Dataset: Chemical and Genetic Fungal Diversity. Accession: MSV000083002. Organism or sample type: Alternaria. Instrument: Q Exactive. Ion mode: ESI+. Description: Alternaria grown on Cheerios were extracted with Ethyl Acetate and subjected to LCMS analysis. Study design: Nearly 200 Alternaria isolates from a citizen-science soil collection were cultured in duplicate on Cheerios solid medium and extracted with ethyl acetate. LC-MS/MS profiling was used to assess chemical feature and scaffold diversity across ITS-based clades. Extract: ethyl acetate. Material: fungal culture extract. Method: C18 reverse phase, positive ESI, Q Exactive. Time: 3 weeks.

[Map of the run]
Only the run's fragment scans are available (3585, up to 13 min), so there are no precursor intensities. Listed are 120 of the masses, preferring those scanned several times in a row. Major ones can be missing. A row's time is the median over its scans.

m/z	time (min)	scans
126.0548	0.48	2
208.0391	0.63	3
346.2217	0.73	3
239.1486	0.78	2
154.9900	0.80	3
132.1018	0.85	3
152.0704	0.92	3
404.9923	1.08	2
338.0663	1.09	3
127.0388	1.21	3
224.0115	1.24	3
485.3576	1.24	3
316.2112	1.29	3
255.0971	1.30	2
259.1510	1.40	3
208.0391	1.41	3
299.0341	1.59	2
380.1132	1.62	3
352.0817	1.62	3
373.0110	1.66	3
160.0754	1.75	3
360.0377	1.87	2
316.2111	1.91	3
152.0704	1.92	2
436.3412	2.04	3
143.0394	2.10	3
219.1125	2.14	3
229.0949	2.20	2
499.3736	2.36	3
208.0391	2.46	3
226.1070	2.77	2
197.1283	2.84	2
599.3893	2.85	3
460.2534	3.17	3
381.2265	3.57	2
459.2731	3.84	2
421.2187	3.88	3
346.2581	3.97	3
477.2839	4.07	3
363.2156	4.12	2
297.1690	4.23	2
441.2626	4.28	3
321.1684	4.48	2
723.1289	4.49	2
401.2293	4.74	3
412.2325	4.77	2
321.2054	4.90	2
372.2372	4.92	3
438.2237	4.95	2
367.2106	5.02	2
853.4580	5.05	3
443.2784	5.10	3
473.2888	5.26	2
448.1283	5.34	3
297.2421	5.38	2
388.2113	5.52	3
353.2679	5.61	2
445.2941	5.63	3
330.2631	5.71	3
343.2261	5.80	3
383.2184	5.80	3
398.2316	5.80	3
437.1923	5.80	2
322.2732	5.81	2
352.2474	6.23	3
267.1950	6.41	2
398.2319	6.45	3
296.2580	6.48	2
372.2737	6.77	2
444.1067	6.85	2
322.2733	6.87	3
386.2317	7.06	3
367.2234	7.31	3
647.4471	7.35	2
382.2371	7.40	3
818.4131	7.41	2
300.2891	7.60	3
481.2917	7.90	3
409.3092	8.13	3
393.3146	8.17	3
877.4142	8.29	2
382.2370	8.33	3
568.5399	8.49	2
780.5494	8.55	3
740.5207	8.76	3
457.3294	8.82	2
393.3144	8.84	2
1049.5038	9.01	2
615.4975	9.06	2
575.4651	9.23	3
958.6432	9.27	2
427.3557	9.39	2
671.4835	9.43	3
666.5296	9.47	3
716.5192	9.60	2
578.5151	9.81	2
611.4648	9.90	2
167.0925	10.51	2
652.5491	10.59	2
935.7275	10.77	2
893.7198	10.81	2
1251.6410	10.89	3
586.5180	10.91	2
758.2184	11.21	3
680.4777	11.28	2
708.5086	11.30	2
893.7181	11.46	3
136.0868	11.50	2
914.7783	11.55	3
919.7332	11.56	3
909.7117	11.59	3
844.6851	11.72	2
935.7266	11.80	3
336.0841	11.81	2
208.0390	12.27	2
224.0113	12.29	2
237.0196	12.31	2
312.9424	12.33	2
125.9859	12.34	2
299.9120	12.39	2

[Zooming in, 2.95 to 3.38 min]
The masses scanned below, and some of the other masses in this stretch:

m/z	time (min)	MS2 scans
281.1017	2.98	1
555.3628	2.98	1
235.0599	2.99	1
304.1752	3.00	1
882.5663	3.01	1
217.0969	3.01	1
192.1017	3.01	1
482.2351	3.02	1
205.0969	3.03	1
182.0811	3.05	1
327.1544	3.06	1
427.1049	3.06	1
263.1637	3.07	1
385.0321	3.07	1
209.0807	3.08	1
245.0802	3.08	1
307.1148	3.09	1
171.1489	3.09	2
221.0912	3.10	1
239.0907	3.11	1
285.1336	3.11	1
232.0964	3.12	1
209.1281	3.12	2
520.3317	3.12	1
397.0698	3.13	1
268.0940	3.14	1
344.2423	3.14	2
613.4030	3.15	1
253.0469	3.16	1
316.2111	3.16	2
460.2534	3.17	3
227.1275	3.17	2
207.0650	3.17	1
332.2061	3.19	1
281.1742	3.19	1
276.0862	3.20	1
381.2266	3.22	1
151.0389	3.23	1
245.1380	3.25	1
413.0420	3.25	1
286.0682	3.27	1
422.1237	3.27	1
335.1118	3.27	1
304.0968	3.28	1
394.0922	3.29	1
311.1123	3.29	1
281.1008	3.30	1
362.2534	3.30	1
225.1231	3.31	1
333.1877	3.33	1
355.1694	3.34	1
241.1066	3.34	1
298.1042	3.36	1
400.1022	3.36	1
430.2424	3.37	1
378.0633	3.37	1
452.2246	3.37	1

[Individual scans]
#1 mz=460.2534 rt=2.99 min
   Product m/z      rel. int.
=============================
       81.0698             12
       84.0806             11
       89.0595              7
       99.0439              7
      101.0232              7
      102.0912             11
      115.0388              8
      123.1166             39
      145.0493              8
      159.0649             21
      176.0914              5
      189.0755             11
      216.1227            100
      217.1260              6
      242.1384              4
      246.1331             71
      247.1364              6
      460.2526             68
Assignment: Best ion formula, uncertain: C22H38NO9+. Confidence 0.87.
Peak assignments: 81.0698 = C6H9+; 84.0806 = C5H10N+; 89.0595 = C4H9O2+; 99.0439 = C5H7O2+; 101.0232 = C4H5O3+; 102.0912 = C5H12NO+; 115.0388 = C5H7O3+; 123.1166 = C9H15+; 145.0493 = C6H9O4+; 159.0649 = C7H11O4+; 176.0914 = C7H14NO4+; 189.0755 = C8H13O5+; 216.1227 = C10H18NO4+; 242.1384 = C12H20NO4+; 246.1331 = C11H20NO5+; 460.2526 = C22H38NO9+ (precursor)

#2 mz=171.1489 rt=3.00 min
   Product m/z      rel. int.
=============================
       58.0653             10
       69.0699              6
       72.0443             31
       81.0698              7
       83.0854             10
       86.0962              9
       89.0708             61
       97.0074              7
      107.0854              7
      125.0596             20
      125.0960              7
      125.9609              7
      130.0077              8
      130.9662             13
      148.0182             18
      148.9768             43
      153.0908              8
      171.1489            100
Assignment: Likely formula C9H18N2O ([M+H]+, ion C9H19N2O+). Confidence 0.87.
Peak assignments: 58.0653 = C3H8N+; 69.0699 = C5H9+; 72.0443 = C3H6NO+ (C6H13N lost); 81.0698 = C6H9+ (C3H10N2O lost); 83.0854 = C6H11+ (C3H8N2O lost); 86.0962 = C5H12N+ (C4H7NO lost); 89.0708 = C3H9N2O+ (C6H10 lost); 107.0854 = C8H11+; 125.0960 = C8H13O+ (CH6N2 lost); 171.1489 = C9H19N2O+ (precursor)

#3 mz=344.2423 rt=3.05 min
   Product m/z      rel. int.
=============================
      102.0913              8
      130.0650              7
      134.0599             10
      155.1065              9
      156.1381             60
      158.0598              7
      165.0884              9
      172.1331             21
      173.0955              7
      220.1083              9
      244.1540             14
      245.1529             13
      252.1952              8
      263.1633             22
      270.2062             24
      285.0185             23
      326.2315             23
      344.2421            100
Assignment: Best ion formula, uncertain: C18H34NO5+. This scan alone may not settle the call. Confidence 0.80.
Peak assignments: 102.0913 = C5H12NO+; 130.0650 = C9H8N+; 134.0599 = C8H8NO+; 155.1065 = C9H15O2+; 156.1381 = C9H18NO+; 158.0598 = C10H8NO+; 172.1331 = C9H18NO2+; 173.0955 = C12H13O+; 244.1540 = C12H22NO4+; 245.1529 = C16H21O2+; 252.1952 = C15H26NO2+ (C3H8O3 lost); 263.1633 = C16H23O3+; 270.2062 = C15H28NO3+ (C3H6O2 lost); 326.2315 = C18H32NO4+ (H2O lost); 344.2421 = C18H34NO5+ (precursor)

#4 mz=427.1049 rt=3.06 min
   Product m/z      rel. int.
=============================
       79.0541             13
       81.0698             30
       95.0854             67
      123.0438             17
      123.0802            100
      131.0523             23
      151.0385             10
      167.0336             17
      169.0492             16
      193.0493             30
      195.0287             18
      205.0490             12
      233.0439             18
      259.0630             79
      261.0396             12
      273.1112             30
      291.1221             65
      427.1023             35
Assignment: The ion is C19H23O9S+. Confidence 0.99. Likely class: Macrolides and analogues.
Peak assignments: 79.0541 = C6H7+; 81.0698 = C6H9+; 95.0854 = C7H11+; 123.0438 = C7H7O2+; 123.0802 = C8H11O+; 131.0523 = C6H11OS+; 151.0385 = C8H7O3+; 167.0336 = C8H7O4+; 169.0492 = C8H9O4+; 193.0493 = C10H9O4+; 195.0287 = C9H7O5+; 205.0490 = C11H9O4+; 233.0439 = C12H9O5+; 259.0630 = C11H15O5S+; 261.0396 = C13H9O6+; 273.1112 = C16H17O4+; 291.1221 = C16H19O5+; 427.1023 = C19H23O9S+ (precursor)

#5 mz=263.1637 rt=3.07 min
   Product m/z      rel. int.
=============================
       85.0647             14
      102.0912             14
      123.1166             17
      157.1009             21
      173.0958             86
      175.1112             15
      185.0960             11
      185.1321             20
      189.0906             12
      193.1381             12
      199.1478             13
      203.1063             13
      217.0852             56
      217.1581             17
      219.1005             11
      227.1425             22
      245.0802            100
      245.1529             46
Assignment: Likely formula C16H22O3 ([M+H]+, ion C16H23O3+). Confidence 0.89.
Peak assignments: 85.0647 = C5H9O+; 123.1166 = C9H15+; 157.1009 = C12H13+; 173.0958 = C12H13O+ (C4H10O2 lost); 175.1112 = C12H15O+ (C4H8O2 lost); 185.0960 = C13H13O+; 185.1321 = C14H17+ (C2H6O3 lost); 189.0906 = C12H13O2+ (C4H10O lost); 199.1478 = C15H19+ (CH2O2 + H2O lost); 203.1063 = C13H15O2+ (C3H8O lost); 217.1581 = C15H21O+ (CH2O2 lost); 219.1005 = C13H15O3+ (C3H8 lost); 227.1425 = C16H19O+ (2 H2O lost); 245.1529 = C16H21O2+ (H2O lost)

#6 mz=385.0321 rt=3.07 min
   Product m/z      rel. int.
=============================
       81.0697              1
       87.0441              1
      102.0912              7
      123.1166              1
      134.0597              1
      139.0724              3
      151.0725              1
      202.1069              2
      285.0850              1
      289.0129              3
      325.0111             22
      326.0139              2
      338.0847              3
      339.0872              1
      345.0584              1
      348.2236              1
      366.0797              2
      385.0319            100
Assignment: Best ion formula, uncertain: C14H16Cl2N2NaO5+. This ion alone may not settle the call. Confidence 0.67.
Peak assignments: 81.0697 = C6H9+; 87.0441 = C4H7O2+; 102.0912 = C5H12NO+; 123.1166 = C9H15+; 134.0597 = C8H8NO+; 139.0724 = C6H12NaO2+; 151.0725 = C7H12NaO2+; 202.1069 = C9H16NO4+; 285.0850 = C13H14N2NaO4+ (CH2Cl2O lost); 289.0129 = C11H11Cl2N2O3+ (C3H5NaO2 lost); 325.0111 = C12H12Cl2N2NaO3+ (C2H4O2 lost); 385.0319 = C14H16Cl2N2NaO5+ (precursor)

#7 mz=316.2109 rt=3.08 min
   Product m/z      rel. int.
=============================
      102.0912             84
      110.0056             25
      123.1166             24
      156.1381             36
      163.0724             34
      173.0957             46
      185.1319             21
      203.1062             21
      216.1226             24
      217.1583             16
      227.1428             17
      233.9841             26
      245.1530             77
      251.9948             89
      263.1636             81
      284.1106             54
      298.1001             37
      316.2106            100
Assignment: The ion is C16H30NO5+. This scan alone may not settle the call. Confidence 0.96.
Peak assignments: 123.1166 = C9H15+; 156.1381 = C9H18NO+; 173.0957 = C12H13O+; 185.1319 = C14H17+; 203.1062 = C13H15O2+; 216.1226 = C10H18NO4+; 217.1583 = C15H21O+; 227.1428 = C16H19O+; 245.1530 = C16H21O2+; 263.1636 = C16H23O3+ (2 H2O + NH3 lost); 316.2106 = C16H30NO5+ (precursor)

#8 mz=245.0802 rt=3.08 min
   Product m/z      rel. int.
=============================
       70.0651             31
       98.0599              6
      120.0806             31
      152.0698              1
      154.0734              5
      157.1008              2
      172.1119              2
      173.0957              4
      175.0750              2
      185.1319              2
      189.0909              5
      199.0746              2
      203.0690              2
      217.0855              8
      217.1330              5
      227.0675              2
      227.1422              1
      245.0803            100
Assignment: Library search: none. No confident formula. Losses from the precursor: CO to 217.0855. Low-mass fragments fit 157.1008 C12H13+, 98.0599 C5H8NO+, 70.0651 C4H8N+.

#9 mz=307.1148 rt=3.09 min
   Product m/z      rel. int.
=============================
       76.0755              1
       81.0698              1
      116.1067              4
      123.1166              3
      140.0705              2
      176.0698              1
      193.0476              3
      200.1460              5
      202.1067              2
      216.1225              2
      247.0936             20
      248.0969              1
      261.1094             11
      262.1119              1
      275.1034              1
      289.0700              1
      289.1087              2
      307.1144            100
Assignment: Likely formula C14H20O6 ([M+Na]+, ion C14H20NaO6+). Confidence 0.92.
Peak assignments: 81.0698 = C6H9+; 123.1166 = C9H15+; 193.0476 = C8H10NaO4+; 247.0936 = C12H16NaO4+ (C2H4O2 lost); 261.1094 = C13H18NaO4+ (CH2O2 lost); 307.1144 = C14H20NaO6+ (precursor)

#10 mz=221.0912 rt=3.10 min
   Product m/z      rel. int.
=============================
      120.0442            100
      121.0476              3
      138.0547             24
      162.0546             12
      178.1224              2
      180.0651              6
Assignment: Best ion formula, uncertain: C11H13N2O3+. This ion alone may not settle the call. Confidence 0.53.
Peak assignments: 120.0442 = C7H6NO+; 138.0547 = C7H8NO2+ (C4H5NO lost); 162.0546 = C9H8NO2+ (C2H5NO lost); 180.0651 = C9H10NO3+ (C2H3N lost)

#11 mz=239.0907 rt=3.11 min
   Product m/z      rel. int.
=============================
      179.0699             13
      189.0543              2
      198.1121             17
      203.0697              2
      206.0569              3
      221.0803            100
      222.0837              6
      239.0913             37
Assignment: Likely formula C12H14O5 ([M+H]+, ion C12H15O5+). Confidence 0.99.
Peak assignments: 179.0699 = C10H11O3+ (C2H4O2 lost); 221.0803 = C12H13O4+ (H2O lost); 239.0913 = C12H15O5+ (precursor)

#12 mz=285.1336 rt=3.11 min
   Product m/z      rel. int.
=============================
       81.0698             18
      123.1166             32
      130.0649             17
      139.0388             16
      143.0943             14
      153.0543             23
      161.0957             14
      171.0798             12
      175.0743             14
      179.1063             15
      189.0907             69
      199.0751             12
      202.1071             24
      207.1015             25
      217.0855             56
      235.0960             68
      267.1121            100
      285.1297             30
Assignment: Comes out with scan 9, and together they fit one molecule, C14H20O6, as [M+Na]+ there and [M+H]+ here. The ion is then C14H21O6+.
Peak assignments: 81.0698 = C6H9+; 123.1166 = C9H15+; 139.0388 = C7H7O3+; 153.0543 = C8H9O3+; 161.0957 = C11H13O+; 171.0798 = C12H11O+; 175.0743 = C11H11O2+; 179.1063 = C11H15O2+; 189.0907 = C12H13O2+; 199.0751 = C13H11O2+; 207.1015 = C12H15O3+ (C2H6O3 lost); 217.0855 = C13H13O3+; 235.0960 = C13H15O4+; 285.1297 = C14H21O6+ (precursor)

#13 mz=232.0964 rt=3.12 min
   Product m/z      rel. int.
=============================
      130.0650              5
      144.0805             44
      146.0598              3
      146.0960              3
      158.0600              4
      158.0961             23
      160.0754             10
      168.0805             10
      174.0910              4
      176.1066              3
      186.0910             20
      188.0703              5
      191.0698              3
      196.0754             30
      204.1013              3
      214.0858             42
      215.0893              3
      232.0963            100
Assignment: Likely formula C13H13NO3 ([M+H]+, ion C13H14NO3+). Confidence 0.84.
Peak assignments: 130.0650 = C9H8N+; 144.0805 = C10H10N+ (C3H4O3 lost); 146.0598 = C9H8NO+ (C4H6O2 lost); 146.0960 = C10H12N+ (C3H2O3 lost); 158.0600 = C10H8NO+ (C3H6O2 lost); 158.0961 = C11H12N+ (C2H2O3 lost); 160.0754 = C10H10NO+ (C3H4O2 lost); 168.0805 = C12H10N+ (CH2O2 + H2O lost); 174.0910 = C11H12NO+ (C2H2O2 lost); 176.1066 = C11H14NO+ (C2O2 lost); 186.0910 = C12H12NO+ (CH2O2 lost); 188.0703 = C11H10NO2+ (C2H4O lost); 191.0698 = C11H11O3+ (C2H3N lost); 196.0754 = C13H10NO+ (2 H2O lost); 204.1013 = C12H14NO2+ (CO lost); 214.0858 = C13H12NO2+ (H2O lost); 232.0963 = C13H14NO3+ (precursor)

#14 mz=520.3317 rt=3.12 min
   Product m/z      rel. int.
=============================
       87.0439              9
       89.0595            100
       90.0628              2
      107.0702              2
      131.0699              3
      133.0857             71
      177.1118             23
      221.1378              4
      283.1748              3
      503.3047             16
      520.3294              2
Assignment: Level 2: undecaethylene glycol | C22H46O12 | [M+NH4]+ | OCCOCCOCCOCCOCCOCCOCCOCCOCCOCCOCCO. Class: Organooxygen compounds.
Peak assignments: 87.0439 = C4H7O2+; 89.0595 = C4H9O2+ from *CCOCCO; 131.0699 = C6H11O3+; 133.0857 = C6H13O3+ from *CCOCCOCCO; 177.1118 = C8H17O4+ from *CCOCCOCCOCCO; 221.1378 = C10H21O5+ from *CCOCCOCCOCCOCCO; 503.3047 = C22H47O12+ (NH3 lost); 520.3294 = C22H50NO12+ (precursor)

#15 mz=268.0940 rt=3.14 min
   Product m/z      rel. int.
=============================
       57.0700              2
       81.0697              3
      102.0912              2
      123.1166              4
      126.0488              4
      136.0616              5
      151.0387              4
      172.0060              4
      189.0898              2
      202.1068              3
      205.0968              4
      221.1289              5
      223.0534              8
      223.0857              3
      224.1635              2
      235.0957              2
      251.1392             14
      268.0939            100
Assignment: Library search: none. No confident formula. Low-mass fragments fit 136.0616 C5H6N5+, 102.0912 C5H12NO+, 81.0697 C6H9+, 57.0700 C4H9+.

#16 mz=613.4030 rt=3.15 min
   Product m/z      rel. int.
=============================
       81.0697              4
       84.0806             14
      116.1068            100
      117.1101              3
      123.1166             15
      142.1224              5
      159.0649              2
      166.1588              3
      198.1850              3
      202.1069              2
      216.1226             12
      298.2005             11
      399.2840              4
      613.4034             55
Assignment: Likely formula C32H56N2O9 ([M+H]+, ion C32H57N2O9+). Confidence 0.78.
Peak assignments: 81.0697 = C6H9+; 84.0806 = C5H10N+; 116.1068 = C6H14NO+; 123.1166 = C9H15+; 142.1224 = C8H16NO+; 216.1226 = C10H18NO4+; 298.2005 = C16H28NO4+; 613.4034 = C32H57N2O9+ (precursor)

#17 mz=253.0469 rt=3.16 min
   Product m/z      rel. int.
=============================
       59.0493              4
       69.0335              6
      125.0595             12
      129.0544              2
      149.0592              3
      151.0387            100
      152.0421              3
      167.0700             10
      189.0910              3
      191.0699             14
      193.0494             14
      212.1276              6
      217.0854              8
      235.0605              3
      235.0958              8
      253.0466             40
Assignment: Reads as calcium adduct ion (CaC7H14N2O4Na+). Confidence 0.51.

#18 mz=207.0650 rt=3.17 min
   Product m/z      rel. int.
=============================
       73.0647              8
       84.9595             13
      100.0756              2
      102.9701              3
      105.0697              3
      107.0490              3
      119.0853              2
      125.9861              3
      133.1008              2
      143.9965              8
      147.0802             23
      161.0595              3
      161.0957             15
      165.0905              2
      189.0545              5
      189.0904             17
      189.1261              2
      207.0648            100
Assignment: Best ion formula, uncertain: C11H11O4+.

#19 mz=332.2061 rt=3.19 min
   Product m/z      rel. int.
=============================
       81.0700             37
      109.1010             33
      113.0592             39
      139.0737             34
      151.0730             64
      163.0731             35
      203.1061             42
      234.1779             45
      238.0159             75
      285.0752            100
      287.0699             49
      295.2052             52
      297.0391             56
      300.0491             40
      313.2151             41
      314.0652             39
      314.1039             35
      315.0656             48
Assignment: Best ion formula, uncertain: C16H30NO6+. This scan alone may not settle the call. Some main peaks are unassigned, so the spectrum may be mixed.

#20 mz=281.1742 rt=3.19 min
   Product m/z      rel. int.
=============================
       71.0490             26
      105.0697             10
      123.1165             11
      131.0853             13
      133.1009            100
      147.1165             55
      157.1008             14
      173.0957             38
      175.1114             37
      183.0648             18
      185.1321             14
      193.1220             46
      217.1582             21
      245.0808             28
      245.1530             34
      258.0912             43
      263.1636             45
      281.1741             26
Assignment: The ion is C16H25O4+. Confidence 1.00.
Peak assignments: 71.0490 = C4H7O+; 105.0697 = C8H9+; 123.1165 = C9H15+; 131.0853 = C10H11+; 133.1009 = C10H13+; 147.1165 = C11H15+; 175.1114 = C12H15O+; 183.0648 = C9H11O4+ (C7H14 lost); 185.1321 = C14H17+; 193.1220 = C12H17O2+ (C4H8O2 lost); 217.1582 = C15H21O+ (CH2O2 + H2O lost); 245.1530 = C16H21O2+ (2 H2O lost); 263.1636 = C16H23O3+ (H2O lost); 281.1741 = C16H25O4+ (precursor)

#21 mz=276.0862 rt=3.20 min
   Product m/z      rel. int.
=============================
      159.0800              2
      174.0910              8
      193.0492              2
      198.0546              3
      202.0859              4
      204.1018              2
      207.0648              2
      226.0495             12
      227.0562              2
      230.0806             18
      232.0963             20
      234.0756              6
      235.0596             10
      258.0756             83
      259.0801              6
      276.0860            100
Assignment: The ion is C14H14NO5+. Confidence 0.99.
Peak assignments: 174.0910 = C11H12NO+; 198.0546 = C12H8NO2+ (C2H6O3 lost); 202.0859 = C12H12NO2+ (C2H2O3 lost); 226.0495 = C13H8NO3+; 230.0806 = C13H12NO3+ (CH2O2 lost); 232.0963 = C13H14NO3+ (CO2 lost); 234.0756 = C12H12NO4+ (C2H2O lost); 235.0596 = C12H11O5+ (C2H3N lost); 258.0756 = C14H12NO4+ (H2O lost); 276.0860 = C14H14NO5+ (precursor)

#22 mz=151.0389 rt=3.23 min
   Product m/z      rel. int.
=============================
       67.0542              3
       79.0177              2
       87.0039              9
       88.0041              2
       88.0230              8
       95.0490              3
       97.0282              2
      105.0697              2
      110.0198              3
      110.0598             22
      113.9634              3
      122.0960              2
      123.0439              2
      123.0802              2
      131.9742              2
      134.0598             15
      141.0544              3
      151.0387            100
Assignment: The ion is C8H7O3+. This scan alone may not settle the call.

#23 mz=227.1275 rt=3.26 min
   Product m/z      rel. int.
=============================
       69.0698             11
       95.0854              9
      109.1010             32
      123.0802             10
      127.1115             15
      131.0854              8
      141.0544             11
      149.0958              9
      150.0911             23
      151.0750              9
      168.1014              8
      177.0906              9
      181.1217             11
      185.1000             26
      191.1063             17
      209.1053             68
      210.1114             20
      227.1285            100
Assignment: Best ion formula, uncertain: C12H19O4+. Confidence 0.83.
Peak assignments: 69.0698 = C5H9+; 95.0854 = C7H11+; 109.1010 = C8H13+; 123.0802 = C8H11O+; 127.1115 = C8H15O+; 131.0854 = C10H11+; 141.0544 = C7H9O3+ (C5H10O lost); 149.0958 = C10H13O+ (C2H6O3 lost); 151.0750 = C9H11O2+ (C3H8O2 lost); 177.0906 = C11H13O2+; 181.1217 = C11H17O2+ (CH2O2 lost); 191.1063 = C12H15O2+ (2 H2O lost); 227.1285 = C12H19O4+ (precursor)

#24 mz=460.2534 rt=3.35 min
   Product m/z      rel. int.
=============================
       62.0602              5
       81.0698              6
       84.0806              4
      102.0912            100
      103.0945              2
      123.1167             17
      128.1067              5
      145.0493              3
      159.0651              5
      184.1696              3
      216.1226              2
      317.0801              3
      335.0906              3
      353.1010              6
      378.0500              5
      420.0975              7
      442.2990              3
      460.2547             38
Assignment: Likely formula C22H37NO9 ([M+H]+, ion C22H38NO9+). This scan alone may not settle the call. Confidence 0.74.
Peak assignments: 62.0602 = C2H8NO+; 81.0698 = C6H9+; 84.0806 = C5H10N+; 102.0912 = C5H12NO+; 123.1167 = C9H15+; 128.1067 = C7H14NO+; 159.0651 = C7H11O4+; 460.2547 = C22H38NO9+ (precursor)
Chance of each structure for C22H37NO9 [M+H]+: COC(=O)CCC(=O)OCCOC(=O)CCC(=O)OCCN1C(C)(C)CC(O)CC1(C)C (in silico), p=0.13; none of these, p=0.87

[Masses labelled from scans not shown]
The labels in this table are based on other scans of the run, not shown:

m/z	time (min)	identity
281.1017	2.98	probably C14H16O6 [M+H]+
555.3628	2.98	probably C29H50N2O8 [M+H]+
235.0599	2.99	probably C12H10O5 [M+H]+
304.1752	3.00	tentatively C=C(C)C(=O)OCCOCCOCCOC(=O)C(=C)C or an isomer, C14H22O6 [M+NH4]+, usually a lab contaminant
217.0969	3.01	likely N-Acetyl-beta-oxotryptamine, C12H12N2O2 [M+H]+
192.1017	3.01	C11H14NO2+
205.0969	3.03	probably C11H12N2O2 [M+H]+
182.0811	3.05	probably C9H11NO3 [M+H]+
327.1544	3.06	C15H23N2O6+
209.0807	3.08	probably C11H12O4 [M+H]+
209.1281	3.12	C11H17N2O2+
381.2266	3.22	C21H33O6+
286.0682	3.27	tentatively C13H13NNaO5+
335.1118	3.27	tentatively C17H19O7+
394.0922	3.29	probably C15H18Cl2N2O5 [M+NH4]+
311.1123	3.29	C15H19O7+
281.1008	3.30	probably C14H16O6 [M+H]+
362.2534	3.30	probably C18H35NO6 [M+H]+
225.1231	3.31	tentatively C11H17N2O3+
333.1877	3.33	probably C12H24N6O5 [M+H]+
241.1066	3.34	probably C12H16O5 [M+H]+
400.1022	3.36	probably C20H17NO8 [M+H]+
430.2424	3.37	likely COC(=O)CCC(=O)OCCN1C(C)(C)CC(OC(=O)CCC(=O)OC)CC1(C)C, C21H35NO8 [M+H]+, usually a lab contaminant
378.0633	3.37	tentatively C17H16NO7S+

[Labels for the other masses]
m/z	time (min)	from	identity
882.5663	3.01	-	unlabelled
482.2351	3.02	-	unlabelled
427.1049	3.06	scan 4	C19H23O9S+
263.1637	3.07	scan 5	probably C16H22O3 [M+H]+
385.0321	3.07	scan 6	tentatively C14H16Cl2N2NaO5+
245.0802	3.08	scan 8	unlabelled
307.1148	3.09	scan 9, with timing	probably [M+Na]+ of the molecule that gives 285.1336 (C14H20O6)
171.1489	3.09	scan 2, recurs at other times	probably C9H18N2O [M+H]+ (perhaps background, or a peak's tail)
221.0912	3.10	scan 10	tentatively C11H13N2O3+
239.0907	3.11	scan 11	probably C12H14O5 [M+H]+
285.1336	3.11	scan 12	probably C14H20O6 [M+H]+
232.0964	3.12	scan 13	probably C13H13NO3 [M+H]+
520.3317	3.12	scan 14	putatively undecaethylene glycol, C22H46O12 [M+NH4]+, usually a lab contaminant
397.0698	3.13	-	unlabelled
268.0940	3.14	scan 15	unlabelled
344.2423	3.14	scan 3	tentatively C18H34NO5+
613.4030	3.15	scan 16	probably C32H56N2O9 [M+H]+
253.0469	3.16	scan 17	probably a calcium adduct ion
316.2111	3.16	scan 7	probably C16H30NO5+
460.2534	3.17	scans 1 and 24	probably C22H37NO9 [M+H]+
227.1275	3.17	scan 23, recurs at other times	tentatively C12H19O4+ (perhaps background, or a peak's tail)
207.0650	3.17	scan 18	tentatively C11H11O4+
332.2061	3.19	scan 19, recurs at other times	tentatively C16H30NO6+ (the spectrum may be mixed) (perhaps background, or a peak's tail)
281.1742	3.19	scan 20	C16H25O4+
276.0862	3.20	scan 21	C14H14NO5+
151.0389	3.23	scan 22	probably C8H7O3+
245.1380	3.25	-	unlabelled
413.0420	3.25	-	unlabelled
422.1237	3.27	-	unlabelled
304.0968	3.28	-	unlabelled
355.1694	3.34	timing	probably [M+Na]+ of the molecule that gives 333.1877 (C12H24N6O5)
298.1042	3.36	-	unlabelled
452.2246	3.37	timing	probably [M+Na]+ of the molecule that gives 430.2424 (C21H35NO8), usually a lab contaminant

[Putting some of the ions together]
- At 3.11 min, 2 masses probably come from one molecule, C14H20O6: 285.1336 [M+H]+ and 307.1148 [M+Na]+.
- At 3.33 min, 2 masses probably come from one molecule, C12H24N6O5: 333.1877 [M+H]+ and 355.1694 [M+Na]+.
- At 3.37 min, 2 masses probably come from one molecule, likely COC(=O)CCC(=O)OCCN1C(C)(C)CC(OC(=O)CCC(=O)OC)CC1(C)C (C21H35NO8), usually a lab contaminant: 430.2424 [M+H]+ and 452.2246 [M+Na]+.